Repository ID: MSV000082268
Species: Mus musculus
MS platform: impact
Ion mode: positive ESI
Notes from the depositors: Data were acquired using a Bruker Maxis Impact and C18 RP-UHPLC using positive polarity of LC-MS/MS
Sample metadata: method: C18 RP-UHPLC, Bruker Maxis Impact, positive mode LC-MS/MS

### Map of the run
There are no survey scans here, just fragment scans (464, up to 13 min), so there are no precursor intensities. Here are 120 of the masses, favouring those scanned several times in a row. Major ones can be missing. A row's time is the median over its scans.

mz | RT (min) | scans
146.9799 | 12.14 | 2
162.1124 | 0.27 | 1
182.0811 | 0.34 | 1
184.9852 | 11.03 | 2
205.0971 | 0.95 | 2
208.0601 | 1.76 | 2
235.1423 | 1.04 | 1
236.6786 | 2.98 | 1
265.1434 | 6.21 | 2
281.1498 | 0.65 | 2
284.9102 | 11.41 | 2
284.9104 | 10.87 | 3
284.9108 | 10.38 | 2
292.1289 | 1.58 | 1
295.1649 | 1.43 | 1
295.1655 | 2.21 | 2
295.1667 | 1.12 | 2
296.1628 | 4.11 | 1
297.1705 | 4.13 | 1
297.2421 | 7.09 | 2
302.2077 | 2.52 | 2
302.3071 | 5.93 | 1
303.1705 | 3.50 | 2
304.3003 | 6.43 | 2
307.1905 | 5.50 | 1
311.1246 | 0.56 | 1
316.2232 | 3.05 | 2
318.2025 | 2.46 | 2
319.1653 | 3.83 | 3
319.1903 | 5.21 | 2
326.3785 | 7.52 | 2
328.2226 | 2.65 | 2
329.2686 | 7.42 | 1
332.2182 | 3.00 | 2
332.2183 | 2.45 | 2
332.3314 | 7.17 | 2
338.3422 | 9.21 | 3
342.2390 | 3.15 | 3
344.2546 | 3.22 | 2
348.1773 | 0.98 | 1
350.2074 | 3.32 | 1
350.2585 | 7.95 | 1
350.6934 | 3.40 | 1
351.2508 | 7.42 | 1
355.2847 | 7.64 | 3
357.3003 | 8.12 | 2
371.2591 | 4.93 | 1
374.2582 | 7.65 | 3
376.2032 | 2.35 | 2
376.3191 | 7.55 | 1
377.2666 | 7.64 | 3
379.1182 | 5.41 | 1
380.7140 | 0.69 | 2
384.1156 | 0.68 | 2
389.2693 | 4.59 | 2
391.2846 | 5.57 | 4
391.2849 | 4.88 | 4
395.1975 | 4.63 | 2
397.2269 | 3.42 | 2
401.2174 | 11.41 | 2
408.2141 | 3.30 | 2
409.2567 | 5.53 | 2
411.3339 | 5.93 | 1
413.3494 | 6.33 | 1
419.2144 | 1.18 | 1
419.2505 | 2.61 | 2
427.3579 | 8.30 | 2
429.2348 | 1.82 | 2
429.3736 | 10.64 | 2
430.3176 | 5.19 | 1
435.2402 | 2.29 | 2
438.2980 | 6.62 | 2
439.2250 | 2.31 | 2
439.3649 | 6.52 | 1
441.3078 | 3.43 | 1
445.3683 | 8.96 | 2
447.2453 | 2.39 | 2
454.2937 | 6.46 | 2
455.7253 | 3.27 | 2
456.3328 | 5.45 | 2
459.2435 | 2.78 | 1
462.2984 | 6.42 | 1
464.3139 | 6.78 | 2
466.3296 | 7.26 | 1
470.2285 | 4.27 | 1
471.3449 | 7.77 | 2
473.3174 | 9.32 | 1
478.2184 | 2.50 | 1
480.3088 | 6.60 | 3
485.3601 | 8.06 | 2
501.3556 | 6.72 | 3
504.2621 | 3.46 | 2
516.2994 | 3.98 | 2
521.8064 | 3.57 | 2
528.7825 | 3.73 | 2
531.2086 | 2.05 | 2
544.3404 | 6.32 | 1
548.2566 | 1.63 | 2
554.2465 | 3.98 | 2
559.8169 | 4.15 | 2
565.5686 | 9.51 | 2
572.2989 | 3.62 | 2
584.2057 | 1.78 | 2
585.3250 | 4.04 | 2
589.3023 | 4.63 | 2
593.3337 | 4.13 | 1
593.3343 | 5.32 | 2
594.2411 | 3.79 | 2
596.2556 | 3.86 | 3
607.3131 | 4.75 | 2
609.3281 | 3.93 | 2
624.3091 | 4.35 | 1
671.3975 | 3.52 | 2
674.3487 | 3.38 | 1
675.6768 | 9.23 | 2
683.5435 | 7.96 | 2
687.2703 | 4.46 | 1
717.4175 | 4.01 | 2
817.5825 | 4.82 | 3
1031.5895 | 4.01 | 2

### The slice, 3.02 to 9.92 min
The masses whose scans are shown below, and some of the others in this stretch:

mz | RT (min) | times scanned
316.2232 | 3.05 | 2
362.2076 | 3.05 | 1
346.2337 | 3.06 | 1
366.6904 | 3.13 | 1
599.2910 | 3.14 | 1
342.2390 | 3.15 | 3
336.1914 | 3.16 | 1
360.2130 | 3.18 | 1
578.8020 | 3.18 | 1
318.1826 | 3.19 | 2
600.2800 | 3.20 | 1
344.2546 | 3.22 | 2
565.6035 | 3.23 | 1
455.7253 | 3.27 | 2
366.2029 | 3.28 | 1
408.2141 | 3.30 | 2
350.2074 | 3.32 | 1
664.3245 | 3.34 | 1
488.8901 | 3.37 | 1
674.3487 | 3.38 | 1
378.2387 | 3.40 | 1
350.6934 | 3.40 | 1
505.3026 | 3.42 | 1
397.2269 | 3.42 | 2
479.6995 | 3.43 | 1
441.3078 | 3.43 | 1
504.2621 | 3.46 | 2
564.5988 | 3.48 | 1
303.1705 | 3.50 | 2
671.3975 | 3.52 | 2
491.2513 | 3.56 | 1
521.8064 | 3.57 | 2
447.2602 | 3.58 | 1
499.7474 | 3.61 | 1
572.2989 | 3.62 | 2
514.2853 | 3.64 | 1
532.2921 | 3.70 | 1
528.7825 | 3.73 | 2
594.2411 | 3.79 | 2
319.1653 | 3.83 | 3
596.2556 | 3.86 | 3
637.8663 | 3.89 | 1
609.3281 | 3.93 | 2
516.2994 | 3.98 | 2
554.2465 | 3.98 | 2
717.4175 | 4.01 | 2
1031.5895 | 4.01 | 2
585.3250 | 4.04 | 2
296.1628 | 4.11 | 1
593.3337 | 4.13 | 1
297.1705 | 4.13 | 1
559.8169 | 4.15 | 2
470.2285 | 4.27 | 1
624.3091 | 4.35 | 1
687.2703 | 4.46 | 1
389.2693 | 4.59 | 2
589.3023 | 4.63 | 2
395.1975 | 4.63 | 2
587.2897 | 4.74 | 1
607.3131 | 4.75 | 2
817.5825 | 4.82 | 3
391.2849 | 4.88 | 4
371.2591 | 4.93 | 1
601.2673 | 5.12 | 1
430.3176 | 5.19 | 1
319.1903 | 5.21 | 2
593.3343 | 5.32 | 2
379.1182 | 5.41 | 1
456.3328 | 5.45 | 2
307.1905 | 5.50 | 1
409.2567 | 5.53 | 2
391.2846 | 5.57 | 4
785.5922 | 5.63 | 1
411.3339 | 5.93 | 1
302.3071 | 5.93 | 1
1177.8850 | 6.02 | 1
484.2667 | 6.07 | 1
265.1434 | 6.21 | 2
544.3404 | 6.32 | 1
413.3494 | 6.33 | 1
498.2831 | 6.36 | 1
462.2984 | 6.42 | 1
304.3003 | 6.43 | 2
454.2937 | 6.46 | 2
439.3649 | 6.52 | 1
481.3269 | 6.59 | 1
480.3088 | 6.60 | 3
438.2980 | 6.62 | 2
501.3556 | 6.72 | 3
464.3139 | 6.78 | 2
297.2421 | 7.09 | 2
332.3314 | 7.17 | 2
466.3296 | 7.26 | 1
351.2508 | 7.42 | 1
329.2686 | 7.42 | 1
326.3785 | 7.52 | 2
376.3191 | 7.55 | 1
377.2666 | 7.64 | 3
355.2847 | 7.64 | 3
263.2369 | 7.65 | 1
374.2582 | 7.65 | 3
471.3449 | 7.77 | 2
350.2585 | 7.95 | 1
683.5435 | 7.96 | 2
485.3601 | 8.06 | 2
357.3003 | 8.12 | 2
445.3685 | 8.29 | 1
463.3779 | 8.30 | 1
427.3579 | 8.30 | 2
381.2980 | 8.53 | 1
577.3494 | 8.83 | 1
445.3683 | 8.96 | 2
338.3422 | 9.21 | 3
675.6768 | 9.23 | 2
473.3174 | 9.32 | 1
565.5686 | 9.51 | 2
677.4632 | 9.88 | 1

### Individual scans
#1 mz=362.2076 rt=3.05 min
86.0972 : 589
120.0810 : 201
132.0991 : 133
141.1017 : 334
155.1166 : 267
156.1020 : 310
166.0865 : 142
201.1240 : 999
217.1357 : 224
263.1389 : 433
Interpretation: Ion formula probably C19H28N3O4+.
Possible structures for C19H27N3O4 [M+H]+ (probability):
- Val-Pro-Phe, CC(C)C(N)C(=O)N1CCCC1C(=O)NC(Cc1ccccc1)C(=O)O, p=0.12
- not listed, p=0.88
Assigned peaks:
- 86.0972 = C5H12N+
- 120.0810 = C8H10N+
- 141.1017 = C7H13N2O+
- 156.1020 = C8H14NO2+
- 166.0865 = C9H12NO2+
- 201.1240 = C9H17N2O3+
- 263.1389 = C14H19N2O3+ loss of C5H9NO

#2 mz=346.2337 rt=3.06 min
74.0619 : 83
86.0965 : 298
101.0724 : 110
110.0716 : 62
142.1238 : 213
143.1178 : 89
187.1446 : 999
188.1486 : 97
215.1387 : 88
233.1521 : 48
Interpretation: C16H32N3O5+; most likely C16H31N3O5 as [M+H]+. No structure assigned. Class: Polypeptides.
Possible structures for C16H31N3O5 [M+H]+ (probability):
- Thr-Ile-Leu, CCC(C)C(NC(=O)C(N)C(C)O)C(=O)NC(CC(C)C)C(=O)O, p=0.10
- Thr-Ile-Ile, CCC(C)C(NC(=O)C(NC(=O)C(N)C(C)O)C(C)CC)C(=O)O, p=0.08
- Thr-Leu-Ile, CCC(C)C(NC(=O)C(CC(C)C)NC(=O)C(N)C(C)O)C(=O)O, p=0.05
- Thr-Leu-Leu, CC(C)CC(NC(=O)C(CC(C)C)NC(=O)C(N)C(C)O)C(=O)O, p=0.04
- not listed, p=0.73
Assigned peaks:
- 86.0965 = C5H12N+
- 110.0716 = C5H8N3+
- 143.1178 = C7H15N2O+
- 187.1446 = C9H19N2O2+
- 215.1387 = C10H19N2O3+

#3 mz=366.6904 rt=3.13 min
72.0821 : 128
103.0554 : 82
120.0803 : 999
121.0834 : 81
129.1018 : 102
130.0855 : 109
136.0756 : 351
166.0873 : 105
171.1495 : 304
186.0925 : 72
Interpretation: Low-mass fragments fit 136.0756 C8H10NO+, 129.1018 C6H13N2O+, 120.0803 C8H10N+.

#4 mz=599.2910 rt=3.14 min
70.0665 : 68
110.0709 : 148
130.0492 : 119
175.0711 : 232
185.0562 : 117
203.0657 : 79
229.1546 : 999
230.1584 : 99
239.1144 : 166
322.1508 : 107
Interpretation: Low-mass fragments fit 130.0492 C5H8NO3+, 110.0709 C5H8N3+.

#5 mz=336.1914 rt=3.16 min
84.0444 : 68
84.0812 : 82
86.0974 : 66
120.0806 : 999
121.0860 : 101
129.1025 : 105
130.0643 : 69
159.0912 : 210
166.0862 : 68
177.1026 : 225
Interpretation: C17H26N3O4+; most likely C17H25N3O4 as [M+H]+. No structure assigned. This scan alone may not settle the call.
Possible structures for C17H25N3O4 [M+H]+ (probability):
- Ile-Gly-Phe, CCC(C)C(N)C(=O)NCC(=O)NC(Cc1ccccc1)C(=O)O, p=0.37
- Leu-Gly-Phe, CC(C)CC(N)C(=O)NCC(=O)NC(Cc1ccccc1)C(=O)O, p=0.10
- not listed, p=0.53
Assigned peaks:
- 84.0444 = C4H6NO+
- 84.0812 = C5H10N+
- 120.0806 = C8H10N+
- 129.1025 = C6H13N2O+
- 130.0643 = C9H8N+
- 159.0912 = C10H11N2+
- 166.0862 = C9H12NO2+
- 177.1026 = C10H13N2O+

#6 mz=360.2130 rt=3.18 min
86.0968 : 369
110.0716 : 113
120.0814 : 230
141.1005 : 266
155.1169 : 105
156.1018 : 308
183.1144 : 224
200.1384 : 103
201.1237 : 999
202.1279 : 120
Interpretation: C16H30N3O6+; most likely C16H29N3O6 as [M+H]+. No structure assigned. Class: Polypeptides.
Possible structures for C16H29N3O6 [M+H]+ (probability):
- Asp-Ile-Ile, CCC(C)C(NC(=O)C(NC(=O)C(N)CC(=O)O)C(C)CC)C(=O)O, p=0.11
- Asp-Leu-Ile, CCC(C)C(NC(=O)C(CC(C)C)NC(=O)C(N)CC(=O)O)C(=O)O, p=0.08
- Asp-Leu-Leu, CC(C)CC(NC(=O)C(CC(C)C)NC(=O)C(N)CC(=O)O)C(=O)O, p=0.07
- Asp-Ile-Leu, CCC(C)C(NC(=O)C(N)CC(=O)O)C(=O)NC(CC(C)C)C(=O)O, p=0.07
- not listed, p=0.67
Assigned peaks:
- 86.0968 = C5H12N+
- 110.0716 = C5H8N3+
- 120.0814 = C8H10N+
- 155.1169 = C8H15N2O+
- 156.1018 = C8H14NO2+
- 200.1384 = C9H18N3O2+
- 201.1237 = C9H17N2O3+

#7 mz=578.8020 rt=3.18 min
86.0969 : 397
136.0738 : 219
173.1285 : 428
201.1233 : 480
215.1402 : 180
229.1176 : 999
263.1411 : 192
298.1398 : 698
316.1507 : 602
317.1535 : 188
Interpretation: Low-mass fragments fit 173.1285 C8H17N2O2+.

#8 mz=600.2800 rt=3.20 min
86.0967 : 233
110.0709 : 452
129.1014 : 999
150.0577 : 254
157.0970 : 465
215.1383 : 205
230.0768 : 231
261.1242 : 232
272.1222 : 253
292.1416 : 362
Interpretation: Low-mass fragments fit 157.0970 C7H13N2O2+, 110.0709 C5H8N3+, 86.0967 C5H12N+.

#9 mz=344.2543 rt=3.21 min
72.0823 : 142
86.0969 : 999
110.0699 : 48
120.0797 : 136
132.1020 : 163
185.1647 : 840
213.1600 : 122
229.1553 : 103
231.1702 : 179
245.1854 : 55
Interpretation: C17H34N3O4+; most likely C17H33N3O4 as [M+H]+. No structure assigned. Class: Polypeptides.
Possible structures for C17H33N3O4 [M+H]+ (probability):
- Val-Ile-Ile, CCC(C)C(NC(=O)C(NC(=O)C(N)C(C)C)C(C)CC)C(=O)O, p=0.06
- Val-Ile-Leu, CCC(C)C(NC(=O)C(N)C(C)C)C(=O)NC(CC(C)C)C(=O)O, p=0.04
- Val-Leu-Ile, CCC(C)C(NC(=O)C(CC(C)C)NC(=O)C(N)C(C)C)C(=O)O, p=0.03
- not listed, p=0.87
Assigned peaks:
- 86.0969 = C5H12N+
- 120.0797 = C8H10N+
- 132.1020 = C6H14NO2+
- 185.1647 = C10H21N2O+
- 213.1600 = C11H21N2O2+
- 229.1553 = C11H21N2O3+
- 231.1702 = C11H23N2O3+
- 245.1854 = C12H25N2O3+ loss of C5H9NO

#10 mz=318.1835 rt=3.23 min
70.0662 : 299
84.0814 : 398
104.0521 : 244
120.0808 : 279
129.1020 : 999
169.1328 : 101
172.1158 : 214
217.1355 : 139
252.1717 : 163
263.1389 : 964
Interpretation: Low-mass fragments fit 129.1020 C6H13N2O+, 120.0808 C8H10N+.

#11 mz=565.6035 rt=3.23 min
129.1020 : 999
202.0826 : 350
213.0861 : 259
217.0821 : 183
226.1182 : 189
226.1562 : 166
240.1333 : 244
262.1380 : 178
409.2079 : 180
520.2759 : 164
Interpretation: Low-mass fragments fit 129.1020 C6H13N2O+.

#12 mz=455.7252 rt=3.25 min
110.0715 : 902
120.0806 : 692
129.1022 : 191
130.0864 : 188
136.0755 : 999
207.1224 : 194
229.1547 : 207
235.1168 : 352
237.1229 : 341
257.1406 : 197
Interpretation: Low-mass fragments fit 136.0755 C8H10NO+, 130.0864 C6H12NO2+, 129.1022 C6H13N2O+, 120.0806 C8H10N+, 110.0715 C5H8N3+.

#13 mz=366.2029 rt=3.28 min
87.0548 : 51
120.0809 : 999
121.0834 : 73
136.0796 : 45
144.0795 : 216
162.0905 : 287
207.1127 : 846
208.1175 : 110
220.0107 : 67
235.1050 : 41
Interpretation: C18H28N3O5+; most likely C18H27N3O5 as [M+H]+. No structure assigned. Class: Polypeptides.
Possible structures for C18H27N3O5 [M+H]+ (probability):
- Ser-Phe-Leu, CC(C)CC(NC(=O)C(Cc1ccccc1)NC(=O)C(N)CO)C(=O)O, p=0.23
- Ser-Phe-Ile, CCC(C)C(NC(=O)C(Cc1ccccc1)NC(=O)C(N)CO)C(=O)O, p=0.15
- not listed, p=0.62
Assigned peaks:
- 87.0548 = C3H7N2O+
- 120.0809 = C8H10N+
- 162.0905 = C10H12NO+
- 207.1127 = C11H15N2O2+

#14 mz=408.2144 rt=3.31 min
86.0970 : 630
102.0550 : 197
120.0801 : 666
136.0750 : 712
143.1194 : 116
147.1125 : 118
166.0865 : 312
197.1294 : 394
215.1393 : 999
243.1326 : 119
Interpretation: [M+H]+ of C20H29N3O6; a weak lead is Glu-Ile-Phe, CCC(C)C(NC(=O)C(N)CCC(=O)O)C(=O)NC(Cc1ccccc1)C(=O)O or something close to it. Class: Polypeptides.
Assigned peaks:
- 86.0970 = C5H12N+
- 102.0550 = C4H8NO2+
- 120.0801 = C8H10N+
- 136.0750 = C8H10NO+
- 147.1125 = C6H15N2O2+
- 166.0865 = C9H12NO2+
- 215.1393 = C10H19N2O3+

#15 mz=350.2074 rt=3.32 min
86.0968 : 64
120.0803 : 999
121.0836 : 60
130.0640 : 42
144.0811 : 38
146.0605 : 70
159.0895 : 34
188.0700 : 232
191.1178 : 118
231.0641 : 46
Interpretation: [M+H]+ of C18H27N3O4; a weak lead is Ala-Phe-Leu, CC(C)CC(NC(=O)C(Cc1ccccc1)NC(=O)C(C)N)C(=O)O or something close to it.
Possible structures for C18H27N3O4 [M+H]+ (probability):
- Ala-Phe-Leu, CC(C)CC(NC(=O)C(Cc1ccccc1)NC(=O)C(C)N)C(=O)O, p=0.06
- Ala-Phe-Ile, CCC(C)C(NC(=O)C(Cc1ccccc1)NC(=O)C(C)N)C(=O)O, p=0.04
- not listed, p=0.90
Assigned peaks:
- 86.0968 = C5H12N+
- 120.0803 = C8H10N+
- 130.0640 = C9H8N+
- 146.0605 = C9H8NO+
- 188.0700 = C11H10NO2+
- 191.1178 = C11H15N2O+

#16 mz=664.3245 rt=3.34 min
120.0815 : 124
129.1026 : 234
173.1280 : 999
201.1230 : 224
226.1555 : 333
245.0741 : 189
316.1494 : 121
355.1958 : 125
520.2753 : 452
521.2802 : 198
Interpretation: Low-mass fragments fit 173.1280 C8H17N2O2+, 129.1026 C6H13N2O+.

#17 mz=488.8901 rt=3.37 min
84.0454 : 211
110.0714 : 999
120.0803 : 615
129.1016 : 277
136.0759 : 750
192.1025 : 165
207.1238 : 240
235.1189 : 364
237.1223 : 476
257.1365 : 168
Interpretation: Low-mass fragments fit 136.0759 C8H10NO+, 129.1016 C6H13N2O+, 120.0803 C8H10N+, 110.0714 C5H8N3+.

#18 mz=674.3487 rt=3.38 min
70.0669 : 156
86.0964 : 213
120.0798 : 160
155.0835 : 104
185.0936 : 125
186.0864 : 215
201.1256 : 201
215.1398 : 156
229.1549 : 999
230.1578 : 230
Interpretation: Low-mass fragments fit 86.0964 C5H12N+.

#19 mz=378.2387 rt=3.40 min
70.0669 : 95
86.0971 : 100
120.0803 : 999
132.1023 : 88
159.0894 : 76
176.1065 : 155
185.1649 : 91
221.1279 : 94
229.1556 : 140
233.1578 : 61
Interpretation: [M+H]+ of C20H31N3O4; a weak lead is Ile-Phe-Val, CCC(C)C(N)C(=O)NC(Cc1ccccc1)C(=O)NC(C(=O)O)C(C)C or something close to it.
Assigned peaks:
- 86.0971 = C5H12N+
- 120.0803 = C8H10N+
- 132.1023 = C6H14NO2+
- 176.1065 = C11H14NO+
- 185.1649 = C10H21N2O+
- 221.1279 = C12H17N2O2+

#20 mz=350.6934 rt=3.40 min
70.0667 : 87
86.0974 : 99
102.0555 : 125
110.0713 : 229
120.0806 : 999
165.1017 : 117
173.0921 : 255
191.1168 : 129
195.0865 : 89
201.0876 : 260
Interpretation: Low-mass fragments fit 120.0806 C8H10N+, 110.0713 C5H8N3+.

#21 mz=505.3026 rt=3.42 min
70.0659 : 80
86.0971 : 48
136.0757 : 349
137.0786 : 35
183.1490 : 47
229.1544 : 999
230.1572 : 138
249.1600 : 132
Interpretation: [M+H]+ of C26H40N4O6; a weak lead is CCC(C)C(NC(=O)C1CCCN1C(=O)C(NC(=O)C(N)Cc1ccc(O)cc1)C(C)CC)C(=O)O or something close to it.
Assigned peaks:
- 70.0659 = C4H8N+
- 86.0971 = C5H12N+
- 136.0757 = C8H10NO+
- 183.1490 = C10H19N2O+
- 229.1544 = C11H21N2O3+
- 249.1600 = C14H21N2O2+

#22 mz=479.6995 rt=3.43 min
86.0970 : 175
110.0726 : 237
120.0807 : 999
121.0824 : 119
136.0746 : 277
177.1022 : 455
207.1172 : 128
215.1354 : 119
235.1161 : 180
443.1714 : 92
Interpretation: Low-mass fragments fit 120.0807 C8H10N+.

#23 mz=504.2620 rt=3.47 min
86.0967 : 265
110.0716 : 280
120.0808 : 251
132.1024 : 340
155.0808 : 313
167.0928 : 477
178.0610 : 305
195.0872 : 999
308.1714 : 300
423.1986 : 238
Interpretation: Low-mass fragments fit 167.0928 C7H11N4O+, 120.0808 C8H10N+, 110.0716 C5H8N3+, 86.0967 C5H12N+.

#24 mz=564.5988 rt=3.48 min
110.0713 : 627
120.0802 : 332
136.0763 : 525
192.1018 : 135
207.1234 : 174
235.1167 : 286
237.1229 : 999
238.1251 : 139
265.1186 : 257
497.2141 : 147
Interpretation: Low-mass fragments fit 120.0802 C8H10N+, 110.0713 C5H8N3+.

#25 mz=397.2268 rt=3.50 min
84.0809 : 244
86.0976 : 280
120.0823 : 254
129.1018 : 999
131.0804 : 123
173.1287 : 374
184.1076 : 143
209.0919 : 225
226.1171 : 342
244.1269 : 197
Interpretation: Low-mass fragments fit 173.1287 C8H17N2O2+, 129.1018 C6H13N2O+, 84.0809 C5H10N+.

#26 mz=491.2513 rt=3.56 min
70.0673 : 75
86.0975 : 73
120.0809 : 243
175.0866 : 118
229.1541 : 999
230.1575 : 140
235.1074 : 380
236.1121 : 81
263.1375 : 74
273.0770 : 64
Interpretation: C24H35N4O7+; most likely C24H34N4O7 as [M+H]+. No structure assigned.
Possible structures for C24H34N4O7 [M+H]+ (probability):
- CCC(C)C(NC(=O)C1CCCN1C(=O)C(Cc1ccccc1)NC(=O)C(N)CC(=O)O)C(=O)O (in silico), p=0.15
- CC(C)CC(NC(=O)C1CCCN1C(=O)C(Cc1ccccc1)NC(=O)C(N)CC(=O)O)C(=O)O (in silico), p=0.06
- not listed, p=0.79
Assigned peaks:
- 120.0809 = C8H10N+
- 175.0866 = C10H11N2O+
- 229.1541 = C11H21N2O3+
- 235.1074 = C12H15N2O3+

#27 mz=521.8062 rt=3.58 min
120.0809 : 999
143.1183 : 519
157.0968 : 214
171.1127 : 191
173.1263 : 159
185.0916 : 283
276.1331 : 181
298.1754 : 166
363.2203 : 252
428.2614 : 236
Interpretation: Low-mass fragments fit 171.1127 C8H15N2O2+, 157.0968 C7H13N2O2+, 120.0809 C8H10N+.

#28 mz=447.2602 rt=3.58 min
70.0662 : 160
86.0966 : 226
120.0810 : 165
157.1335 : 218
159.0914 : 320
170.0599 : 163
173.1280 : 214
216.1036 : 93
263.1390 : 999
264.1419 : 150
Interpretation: C23H35N4O5+; most likely C23H34N4O5 as [M+H]+. No structure assigned.
Possible structures for C23H34N4O5 [M+H]+ (probability):
- CC(C)CC(NC(=O)C(C)N)C(=O)N1CCCC1C(=O)NC(Cc1ccccc1)C(=O)O, p=0.17
- CCC(C)C(NC(=O)C(C)N)C(=O)N1CCCC1C(=O)NC(Cc1ccccc1)C(=O)O (in silico), p=0.07
- not listed, p=0.76
Assigned peaks:
- 86.0966 = C5H12N+
- 120.0810 = C8H10N+
- 157.1335 = C8H17N2O+
- 159.0914 = C10H11N2+
- 170.0599 = C11H8NO+
- 173.1280 = C8H17N2O2+
- 263.1390 = C14H19N2O3+

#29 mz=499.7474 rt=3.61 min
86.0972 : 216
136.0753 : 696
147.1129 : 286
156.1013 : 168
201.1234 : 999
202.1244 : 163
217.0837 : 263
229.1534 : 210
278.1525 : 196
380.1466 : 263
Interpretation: Low-mass fragments fit 156.1013 C8H14NO2+, 147.1129 C6H15N2O2+, 136.0753 C8H10NO+.

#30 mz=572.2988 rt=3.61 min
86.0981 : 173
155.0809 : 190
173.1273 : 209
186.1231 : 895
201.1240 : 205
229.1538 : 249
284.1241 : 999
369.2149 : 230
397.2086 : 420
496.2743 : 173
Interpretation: Low-mass fragments fit 155.0809 C7H11N2O2+.

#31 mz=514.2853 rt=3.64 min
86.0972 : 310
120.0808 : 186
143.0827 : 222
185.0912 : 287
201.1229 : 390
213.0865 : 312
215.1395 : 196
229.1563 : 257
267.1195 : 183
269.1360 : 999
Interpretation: Low-mass fragments fit 120.0808 C8H10N+.

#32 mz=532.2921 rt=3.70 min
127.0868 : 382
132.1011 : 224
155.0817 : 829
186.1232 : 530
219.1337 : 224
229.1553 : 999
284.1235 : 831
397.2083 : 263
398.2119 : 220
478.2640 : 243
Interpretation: Ion formula C26H46NO8S+; adduct and structure open. This scan alone may not settle the call.

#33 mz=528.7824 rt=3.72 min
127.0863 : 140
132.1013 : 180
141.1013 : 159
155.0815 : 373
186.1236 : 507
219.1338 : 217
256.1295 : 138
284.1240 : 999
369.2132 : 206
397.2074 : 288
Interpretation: Low-mass fragments fit 155.0815 C7H11N2O2+, 132.1013 C6H14NO2+, 127.0863 C6H11N2O+.

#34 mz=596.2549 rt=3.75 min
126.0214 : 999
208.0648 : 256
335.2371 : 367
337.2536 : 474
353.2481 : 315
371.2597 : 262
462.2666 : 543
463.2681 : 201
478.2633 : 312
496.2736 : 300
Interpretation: Ion formula probably C26H46NO10S2+.
Possible structures for C26H45NO10S2 [M+H]+ (probability):
- 3-Sulfocholyltaurine, CC(CCC(=O)NCCS(=O)(=O)O)C1CCC2C3C(O)CC4CC(OS(=O)(=O)O)CCC4(C)C3CC(O)C12C, p=0.47
- not listed, p=0.53
Assigned peaks:
- 126.0214 = C2H8NO3S+
- 335.2371 = C24H31O+
- 353.2481 = C24H33O2+
- 371.2597 = C21H39O3S+
- 496.2736 = C26H42NO6S+

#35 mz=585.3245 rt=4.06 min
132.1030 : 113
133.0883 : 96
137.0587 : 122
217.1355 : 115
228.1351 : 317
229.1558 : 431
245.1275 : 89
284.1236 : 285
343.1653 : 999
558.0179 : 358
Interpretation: No confident match or formula.

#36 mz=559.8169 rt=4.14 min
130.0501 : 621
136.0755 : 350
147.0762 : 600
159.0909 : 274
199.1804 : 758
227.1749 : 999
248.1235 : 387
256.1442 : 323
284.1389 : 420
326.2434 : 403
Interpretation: Low-mass fragments fit 147.0762 C5H11N2O3+, 136.0755 C8H10NO+, 130.0501 C5H8NO3+.

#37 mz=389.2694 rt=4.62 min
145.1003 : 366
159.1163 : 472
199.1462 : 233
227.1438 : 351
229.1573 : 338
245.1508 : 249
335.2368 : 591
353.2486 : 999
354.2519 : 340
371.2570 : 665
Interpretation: Ion formula C24H37O4+; adduct and structure open. Class: Steroids and steroid derivatives.
Assigned peaks:
- 145.1003 = C11H13+
- 159.1163 = C12H15+
- 335.2368 = C24H31O+ loss of 3 H2O
- 371.2570 = C24H35O3+ loss of H2O

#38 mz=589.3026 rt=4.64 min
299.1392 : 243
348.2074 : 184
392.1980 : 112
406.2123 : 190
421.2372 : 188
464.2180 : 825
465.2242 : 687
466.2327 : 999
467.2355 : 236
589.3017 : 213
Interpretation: C33H41N4O6+; most likely C33H40N4O6 as [M+H]+. No structure assigned. Class: Tetrapyrroles and derivatives.
Possible structures for C33H40N4O6 [M+H]+ (probability):
- CC=C1C(=CC2=NC(=Cc3[nH]c(CC4NC(=O)C(CC)=C4C)c(C)c3CCC(=O)O)C(CCC(=O)O)=C2C)NC(=O)C1C (in silico), p=0.13
- not listed, p=0.87
Assigned peaks:
- 299.1392 = C17H19N2O3+
- 348.2074 = C22H26N3O+
- 406.2123 = C24H28N3O3+
- 464.2180 = C26H30N3O5+
- 465.2242 = C26H31N3O5+•
- 466.2327 = C26H32N3O5+
- 589.3017 = precursor

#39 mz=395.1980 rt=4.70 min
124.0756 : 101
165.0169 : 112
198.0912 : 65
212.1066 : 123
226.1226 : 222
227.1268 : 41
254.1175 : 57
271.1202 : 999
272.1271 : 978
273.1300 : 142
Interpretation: Ion formula probably C23H27N2O4+. This scan alone may not settle the call.
Assigned peaks:
- 124.0756 = C7H10NO+
- 198.0912 = C13H12NO+
- 212.1066 = C14H14NO+
- 226.1226 = C15H16NO+
- 254.1175 = C16H16NO2+
- 271.1202 = C16H17NO3+•
- 272.1271 = C16H18NO3+

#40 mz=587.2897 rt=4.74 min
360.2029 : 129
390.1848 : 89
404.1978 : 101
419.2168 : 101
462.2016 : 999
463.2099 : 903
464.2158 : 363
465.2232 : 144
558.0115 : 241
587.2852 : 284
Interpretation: C33H39N4O6+; most likely C33H38N4O6 as [M+H]+. No structure assigned. Class: Tetrapyrroles and derivatives.
Possible structures for C33H38N4O6 [M+H]+ (probability):
- C=CC1=C(C)C(=O)NC1=CC1=NC(=Cc2[nH]c(CC3NC(=O)C(CC)=C3C)c(C)c2CCC(=O)O)C(CCC(=O)O)=C1C (in silico), p=0.12
- not listed, p=0.88
Assigned peaks:
- 360.2029 = C20H28N2O4+•
- 390.1848 = C28H24NO+
- 419.2168 = C22H31N2O6+
- 462.2016 = C26H28N3O5+
- 587.2852 = precursor

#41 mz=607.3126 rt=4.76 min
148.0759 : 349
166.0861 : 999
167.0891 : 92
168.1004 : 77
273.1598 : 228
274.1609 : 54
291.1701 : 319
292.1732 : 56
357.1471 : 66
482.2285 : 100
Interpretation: C33H43N4O7+; most likely C33H42N4O7 as [M+H]+. No structure assigned. Class: Tetrapyrroles and derivatives.
Assigned peaks:
- 148.0759 = C9H10NO+
- 166.0861 = C9H12NO2+
- 273.1598 = C16H21N2O2+
- 291.1701 = C16H23N2O3+
- 482.2285 = C26H32N3O6+

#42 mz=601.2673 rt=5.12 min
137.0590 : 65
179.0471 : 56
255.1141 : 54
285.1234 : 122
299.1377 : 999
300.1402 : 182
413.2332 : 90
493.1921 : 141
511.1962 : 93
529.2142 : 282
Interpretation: C33H37N4O7+; most likely C33H36N4O7 as [M+H]+. No structure assigned. Class: Tetrapyrroles and derivatives.
Possible structures for C33H36N4O7 [M+H]+ (probability):
- C=CC1=C(C)C(=Cc2[nH]c(Cc3[nH]c(C=C4NC(=O)C(C)=C4C=C)c(C)c3CCC(=O)O)c(CCC(=O)O)c2C)[NH+]([O-])C1=O, p=0.05
- C=CC1=C(C)C(=Cc2[nH]c(Cc3[nH]c(C4OC45NC(=O)C(C)=C5C=C)c(C)c3CCC(=O)O)c(CCC(=O)O)c2C)NC1=O, p=0.04
- C=CC1=C(C)C(=Cc2[nH]c(Cc3[nH]c(C=C4NC(=O)C(C)=C4C4CO4)c(C)c3CCC(=O)O)c(CCC(=O)O)c2C)NC1=O (in silico), p=0.04
- not listed, p=0.87
Assigned peaks:
- 137.0590 = C8H9O2+
- 285.1234 = C16H17N2O3+
- 299.1377 = C17H19N2O3+
- 511.1962 = C29H27N4O5+ loss of C4H10O2

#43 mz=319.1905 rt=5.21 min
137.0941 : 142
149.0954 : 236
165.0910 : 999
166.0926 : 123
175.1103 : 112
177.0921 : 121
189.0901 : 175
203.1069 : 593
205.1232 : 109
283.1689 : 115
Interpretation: C19H27O4+; most likely C19H26O4 as [M+H]+. No structure assigned.
Possible structures for C19H26O4 [M+H]+ (probability):
- Cc1c(C)c2c(c(C)c1O)C=CC(C)(CCCC(C)C(=O)O)O2 (in silico), p=0.12
- not listed, p=0.88
Assigned peaks:
- 149.0954 = C10H13O+
- 165.0910 = C10H13O2+
- 189.0901 = C12H13O2+
- 203.1069 = C13H15O2+
- 283.1689 = C19H23O2+ loss of 2 H2O

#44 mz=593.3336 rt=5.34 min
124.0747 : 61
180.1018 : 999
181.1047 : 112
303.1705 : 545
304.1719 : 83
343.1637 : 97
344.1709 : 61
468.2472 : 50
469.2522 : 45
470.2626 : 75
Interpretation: [M+H]+ of C33H44N4O6; best candidate, uncertain: Urobilinogen, CCC1=C(C)C(Cc2[nH]c(Cc3[nH]c(CC4NC(=O)C(C)=C4CC)c(C)c3CCC(=O)O)c(CCC(=O)O)c2C)NC1=O. Class: Tetrapyrroles and derivatives.
Possible structures for C33H44N4O6 [M+H]+ (probability):
- Urobilinogen, CCC1=C(C)C(Cc2[nH]c(Cc3[nH]c(CC4NC(=O)C(C)=C4CC)c(C)c3CCC(=O)O)c(CCC(=O)O)c2C)NC1=O, p=0.65
- CCC1=C(C)C(Cc2[nH]c(Cc3[nH]c(CC4NC(=O)C(CC)=C4C)c(C)c3CCC(=O)O)c(CCC(=O)O)c2C)NC1=O, p=0.06
- not listed, p=0.29
Assigned peaks:
- 124.0747 = C7H10NO+
- 180.1018 = C10H14NO2+
- 303.1705 = C17H23N2O3+
- 343.1637 = C19H23N2O4+
- 468.2472 = C26H34N3O5+

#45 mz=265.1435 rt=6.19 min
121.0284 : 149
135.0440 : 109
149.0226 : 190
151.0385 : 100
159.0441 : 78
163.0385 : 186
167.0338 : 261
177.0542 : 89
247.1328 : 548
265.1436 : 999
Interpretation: [M+H]+ of C15H20O4; a weak lead is 2-hydroxy-5-octanoylbenzoic acid, CCCCCCCC(=O)c1ccc(O)c(C(=O)O)c1 or something close to it. Class: Organooxygen compounds.
Possible structures for C15H20O4 [M+H]+ (probability):
- 2-hydroxy-5-octanoylbenzoic acid, CCCCCCCC(=O)c1ccc(O)c(C(=O)O)c1, p=0.31
- 2-hydroxy-3-octanoylbenzoic acid, CCCCCCCC(=O)c1cccc(C(=O)O)c1O, p=0.07
- CCCCCCCC(=O)c1cc(C(=O)O)ccc1O (in silico), p=0.04
- not listed, p=0.58
Assigned peaks:
- 121.0284 = C7H5O2+
- 135.0440 = C8H7O2+
- 149.0226 = C8H5O3+
- 151.0385 = C8H7O3+
- 163.0385 = C9H7O3+
- 167.0338 = C8H7O4+ loss of C7H14
- 177.0542 = C10H9O3+ loss of C5H12O
- 247.1328 = C15H19O3+ loss of H2O
- 265.1436 = precursor

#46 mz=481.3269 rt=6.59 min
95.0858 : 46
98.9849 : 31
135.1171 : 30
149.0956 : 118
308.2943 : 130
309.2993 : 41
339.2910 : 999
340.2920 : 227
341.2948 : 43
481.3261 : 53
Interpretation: Low-mass fragments fit 149.0956 C10H13O+. Tentative formulas, best first: C26H45N2O6+ 0.18.

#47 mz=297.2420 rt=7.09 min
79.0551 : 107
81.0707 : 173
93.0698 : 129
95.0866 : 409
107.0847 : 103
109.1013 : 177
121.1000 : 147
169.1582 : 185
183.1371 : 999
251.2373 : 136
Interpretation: C18H33O3+; most likely C18H32O3 as [M+H]+. No structure assigned.
Assigned peaks:
- 79.0551 = C6H7+
- 81.0707 = C6H9+
- 93.0698 = C7H9+
- 107.0847 = C8H11+
- 109.1013 = C8H13+
- 169.1582 = C11H21O+
- 183.1371 = C11H19O2+
- 251.2373 = C17H31O+ loss of CH2O2

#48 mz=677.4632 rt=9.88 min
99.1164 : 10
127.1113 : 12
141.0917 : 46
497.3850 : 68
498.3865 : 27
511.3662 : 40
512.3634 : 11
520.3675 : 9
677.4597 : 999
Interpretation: Low-mass fragments fit 127.1113 C8H15O+, 99.1164 C7H15+.

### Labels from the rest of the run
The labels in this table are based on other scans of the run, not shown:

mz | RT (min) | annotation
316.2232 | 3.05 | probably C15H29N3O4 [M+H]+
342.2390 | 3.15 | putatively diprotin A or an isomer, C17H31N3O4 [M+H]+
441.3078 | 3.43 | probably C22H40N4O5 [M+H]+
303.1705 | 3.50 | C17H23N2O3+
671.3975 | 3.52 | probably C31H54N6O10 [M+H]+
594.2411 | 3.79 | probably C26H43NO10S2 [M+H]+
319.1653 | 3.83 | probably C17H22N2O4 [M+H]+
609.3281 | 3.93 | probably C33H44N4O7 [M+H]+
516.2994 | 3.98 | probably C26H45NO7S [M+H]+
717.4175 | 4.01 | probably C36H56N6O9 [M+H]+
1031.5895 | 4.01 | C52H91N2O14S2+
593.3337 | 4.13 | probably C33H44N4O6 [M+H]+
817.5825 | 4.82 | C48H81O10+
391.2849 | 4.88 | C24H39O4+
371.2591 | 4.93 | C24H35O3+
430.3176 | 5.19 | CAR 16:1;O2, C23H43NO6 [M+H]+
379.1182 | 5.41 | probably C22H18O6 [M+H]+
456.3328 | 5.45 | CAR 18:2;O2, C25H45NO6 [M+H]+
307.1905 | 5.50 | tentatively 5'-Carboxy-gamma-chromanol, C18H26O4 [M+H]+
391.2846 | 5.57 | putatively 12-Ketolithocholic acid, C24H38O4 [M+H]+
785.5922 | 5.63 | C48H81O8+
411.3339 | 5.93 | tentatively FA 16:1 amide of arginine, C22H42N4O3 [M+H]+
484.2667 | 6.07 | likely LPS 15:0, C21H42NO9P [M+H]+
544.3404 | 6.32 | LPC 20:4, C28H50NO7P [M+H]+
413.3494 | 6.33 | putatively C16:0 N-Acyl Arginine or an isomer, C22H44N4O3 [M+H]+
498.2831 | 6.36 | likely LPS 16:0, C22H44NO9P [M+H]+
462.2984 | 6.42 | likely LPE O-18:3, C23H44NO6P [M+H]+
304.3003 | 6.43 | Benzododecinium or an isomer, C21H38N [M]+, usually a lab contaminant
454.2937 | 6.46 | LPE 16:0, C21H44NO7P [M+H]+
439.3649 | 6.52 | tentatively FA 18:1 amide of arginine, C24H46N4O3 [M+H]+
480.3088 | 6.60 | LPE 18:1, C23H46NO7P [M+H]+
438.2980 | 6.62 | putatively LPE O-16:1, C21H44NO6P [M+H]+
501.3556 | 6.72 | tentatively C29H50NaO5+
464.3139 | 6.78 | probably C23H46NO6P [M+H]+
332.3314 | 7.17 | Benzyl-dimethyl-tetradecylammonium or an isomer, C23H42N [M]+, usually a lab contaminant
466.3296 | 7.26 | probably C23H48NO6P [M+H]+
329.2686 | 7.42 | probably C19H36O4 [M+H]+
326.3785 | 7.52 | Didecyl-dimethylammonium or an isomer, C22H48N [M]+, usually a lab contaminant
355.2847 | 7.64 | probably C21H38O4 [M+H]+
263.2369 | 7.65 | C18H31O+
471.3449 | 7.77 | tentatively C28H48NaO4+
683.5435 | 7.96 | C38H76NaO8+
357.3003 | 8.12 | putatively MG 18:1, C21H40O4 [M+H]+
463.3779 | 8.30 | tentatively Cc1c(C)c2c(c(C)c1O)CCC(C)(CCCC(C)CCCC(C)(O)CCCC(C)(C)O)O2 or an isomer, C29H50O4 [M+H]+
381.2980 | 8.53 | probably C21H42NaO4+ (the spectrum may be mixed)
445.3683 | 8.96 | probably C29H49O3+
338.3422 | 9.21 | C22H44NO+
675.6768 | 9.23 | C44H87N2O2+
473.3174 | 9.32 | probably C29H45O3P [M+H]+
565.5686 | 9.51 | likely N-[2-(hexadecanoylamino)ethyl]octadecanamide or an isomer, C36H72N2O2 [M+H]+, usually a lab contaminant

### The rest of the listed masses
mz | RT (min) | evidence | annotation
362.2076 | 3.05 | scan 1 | tentatively C19H28N3O4+
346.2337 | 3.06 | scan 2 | probably C16H31N3O5 [M+H]+
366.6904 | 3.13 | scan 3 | unknown
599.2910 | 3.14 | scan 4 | unknown
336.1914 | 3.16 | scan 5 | probably C17H25N3O4 [M+H]+
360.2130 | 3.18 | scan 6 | probably C16H29N3O6 [M+H]+
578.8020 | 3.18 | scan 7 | unknown
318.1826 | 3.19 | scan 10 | unknown
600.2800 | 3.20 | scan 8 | unknown
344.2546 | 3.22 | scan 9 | probably C17H33N3O4 [M+H]+
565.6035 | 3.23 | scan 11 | unknown
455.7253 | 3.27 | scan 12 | unknown
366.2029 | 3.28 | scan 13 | probably C18H27N3O5 [M+H]+
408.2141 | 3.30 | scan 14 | tentatively Glu-Ile-Phe or an isomer, C20H29N3O6 [M+H]+
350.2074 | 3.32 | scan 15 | tentatively Ala-Phe-Leu or an isomer, C18H27N3O4 [M+H]+
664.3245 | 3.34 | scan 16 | unknown
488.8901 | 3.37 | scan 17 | unknown
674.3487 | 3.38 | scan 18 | unknown
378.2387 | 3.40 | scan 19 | tentatively Ile-Phe-Val or an isomer, C20H31N3O4 [M+H]+
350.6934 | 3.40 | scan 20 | unknown
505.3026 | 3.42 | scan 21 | tentatively CCC(C)C(NC(=O)C1CCCN1C(=O)C(NC(=O)C(N)Cc1ccc(O)cc1)C(C)CC)C(=O)O or an isomer, C26H40N4O6 [M+H]+
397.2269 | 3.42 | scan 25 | unknown
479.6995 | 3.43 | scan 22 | unknown
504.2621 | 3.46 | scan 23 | unknown
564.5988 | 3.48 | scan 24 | unknown
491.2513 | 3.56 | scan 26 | probably C24H34N4O7 [M+H]+
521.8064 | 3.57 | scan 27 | unknown
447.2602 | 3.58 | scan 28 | probably C23H34N4O5 [M+H]+
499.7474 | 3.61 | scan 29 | unknown
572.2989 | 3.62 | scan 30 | unknown
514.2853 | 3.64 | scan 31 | unknown
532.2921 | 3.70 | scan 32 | probably C26H46NO8S+
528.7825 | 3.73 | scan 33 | unknown
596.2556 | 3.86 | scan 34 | tentatively C26H46NO10S2+
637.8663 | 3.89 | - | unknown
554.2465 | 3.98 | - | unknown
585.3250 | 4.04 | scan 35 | unknown
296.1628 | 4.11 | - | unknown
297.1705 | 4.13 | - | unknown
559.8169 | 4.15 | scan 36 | unknown
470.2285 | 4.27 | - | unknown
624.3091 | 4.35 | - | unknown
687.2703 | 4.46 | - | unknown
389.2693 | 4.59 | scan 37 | C24H37O4+
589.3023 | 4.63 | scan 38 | probably C33H40N4O6 [M+H]+
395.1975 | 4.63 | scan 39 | tentatively C23H27N2O4+
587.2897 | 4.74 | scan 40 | probably C33H38N4O6 [M+H]+
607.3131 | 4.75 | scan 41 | probably C33H42N4O7 [M+H]+
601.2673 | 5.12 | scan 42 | probably C33H36N4O7 [M+H]+
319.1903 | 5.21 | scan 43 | probably C19H26O4 [M+H]+
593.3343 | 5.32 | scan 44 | tentatively Urobilinogen, C33H44N4O6 [M+H]+
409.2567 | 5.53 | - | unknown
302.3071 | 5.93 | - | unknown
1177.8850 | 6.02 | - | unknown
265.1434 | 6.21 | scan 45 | tentatively 2-hydroxy-5-octanoylbenzoic acid or an isomer, C15H20O4 [M+H]+
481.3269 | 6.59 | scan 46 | unknown
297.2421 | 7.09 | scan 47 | probably C18H32O3 [M+H]+
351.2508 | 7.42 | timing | probably [M+Na]+ of the molecule that gives 329.2686 (C19H36O4)
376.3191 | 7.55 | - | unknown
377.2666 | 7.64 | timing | probably [M+Na]+ of the molecule that gives 355.2847 (C21H38O4)
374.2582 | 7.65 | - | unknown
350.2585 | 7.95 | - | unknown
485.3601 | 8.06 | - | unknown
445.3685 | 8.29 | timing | probably [M+H-H2O]+ of the molecule that gives 463.3779 (C29H50O4)
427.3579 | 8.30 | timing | probably [M+H-2H2O]+ of the molecule that gives 463.3779 (C29H50O4)
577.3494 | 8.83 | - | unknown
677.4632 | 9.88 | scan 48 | unknown

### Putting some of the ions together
- At 7.42 min, 2 masses probably come from one molecule, C19H36O4: 329.2686 [M+H]+ and 351.2508 [M+Na]+.
- At 7.64 min, 2 masses probably come from one molecule, C21H38O4: 355.2847 [M+H]+ and 377.2666 [M+Na]+.
- At 8.30 min, 3 masses probably come from one molecule, tentatively Cc1c(C)c2c(c(C)c1O)CCC(C)(CCCC(C)CCCC(C)(O)CCCC(C)(C)O)O2 or an isomer (C29H50O4): 463.3779 [M+H]+, 445.3685 [M+H-H2O]+ and 427.3579 [M+H-2H2O]+.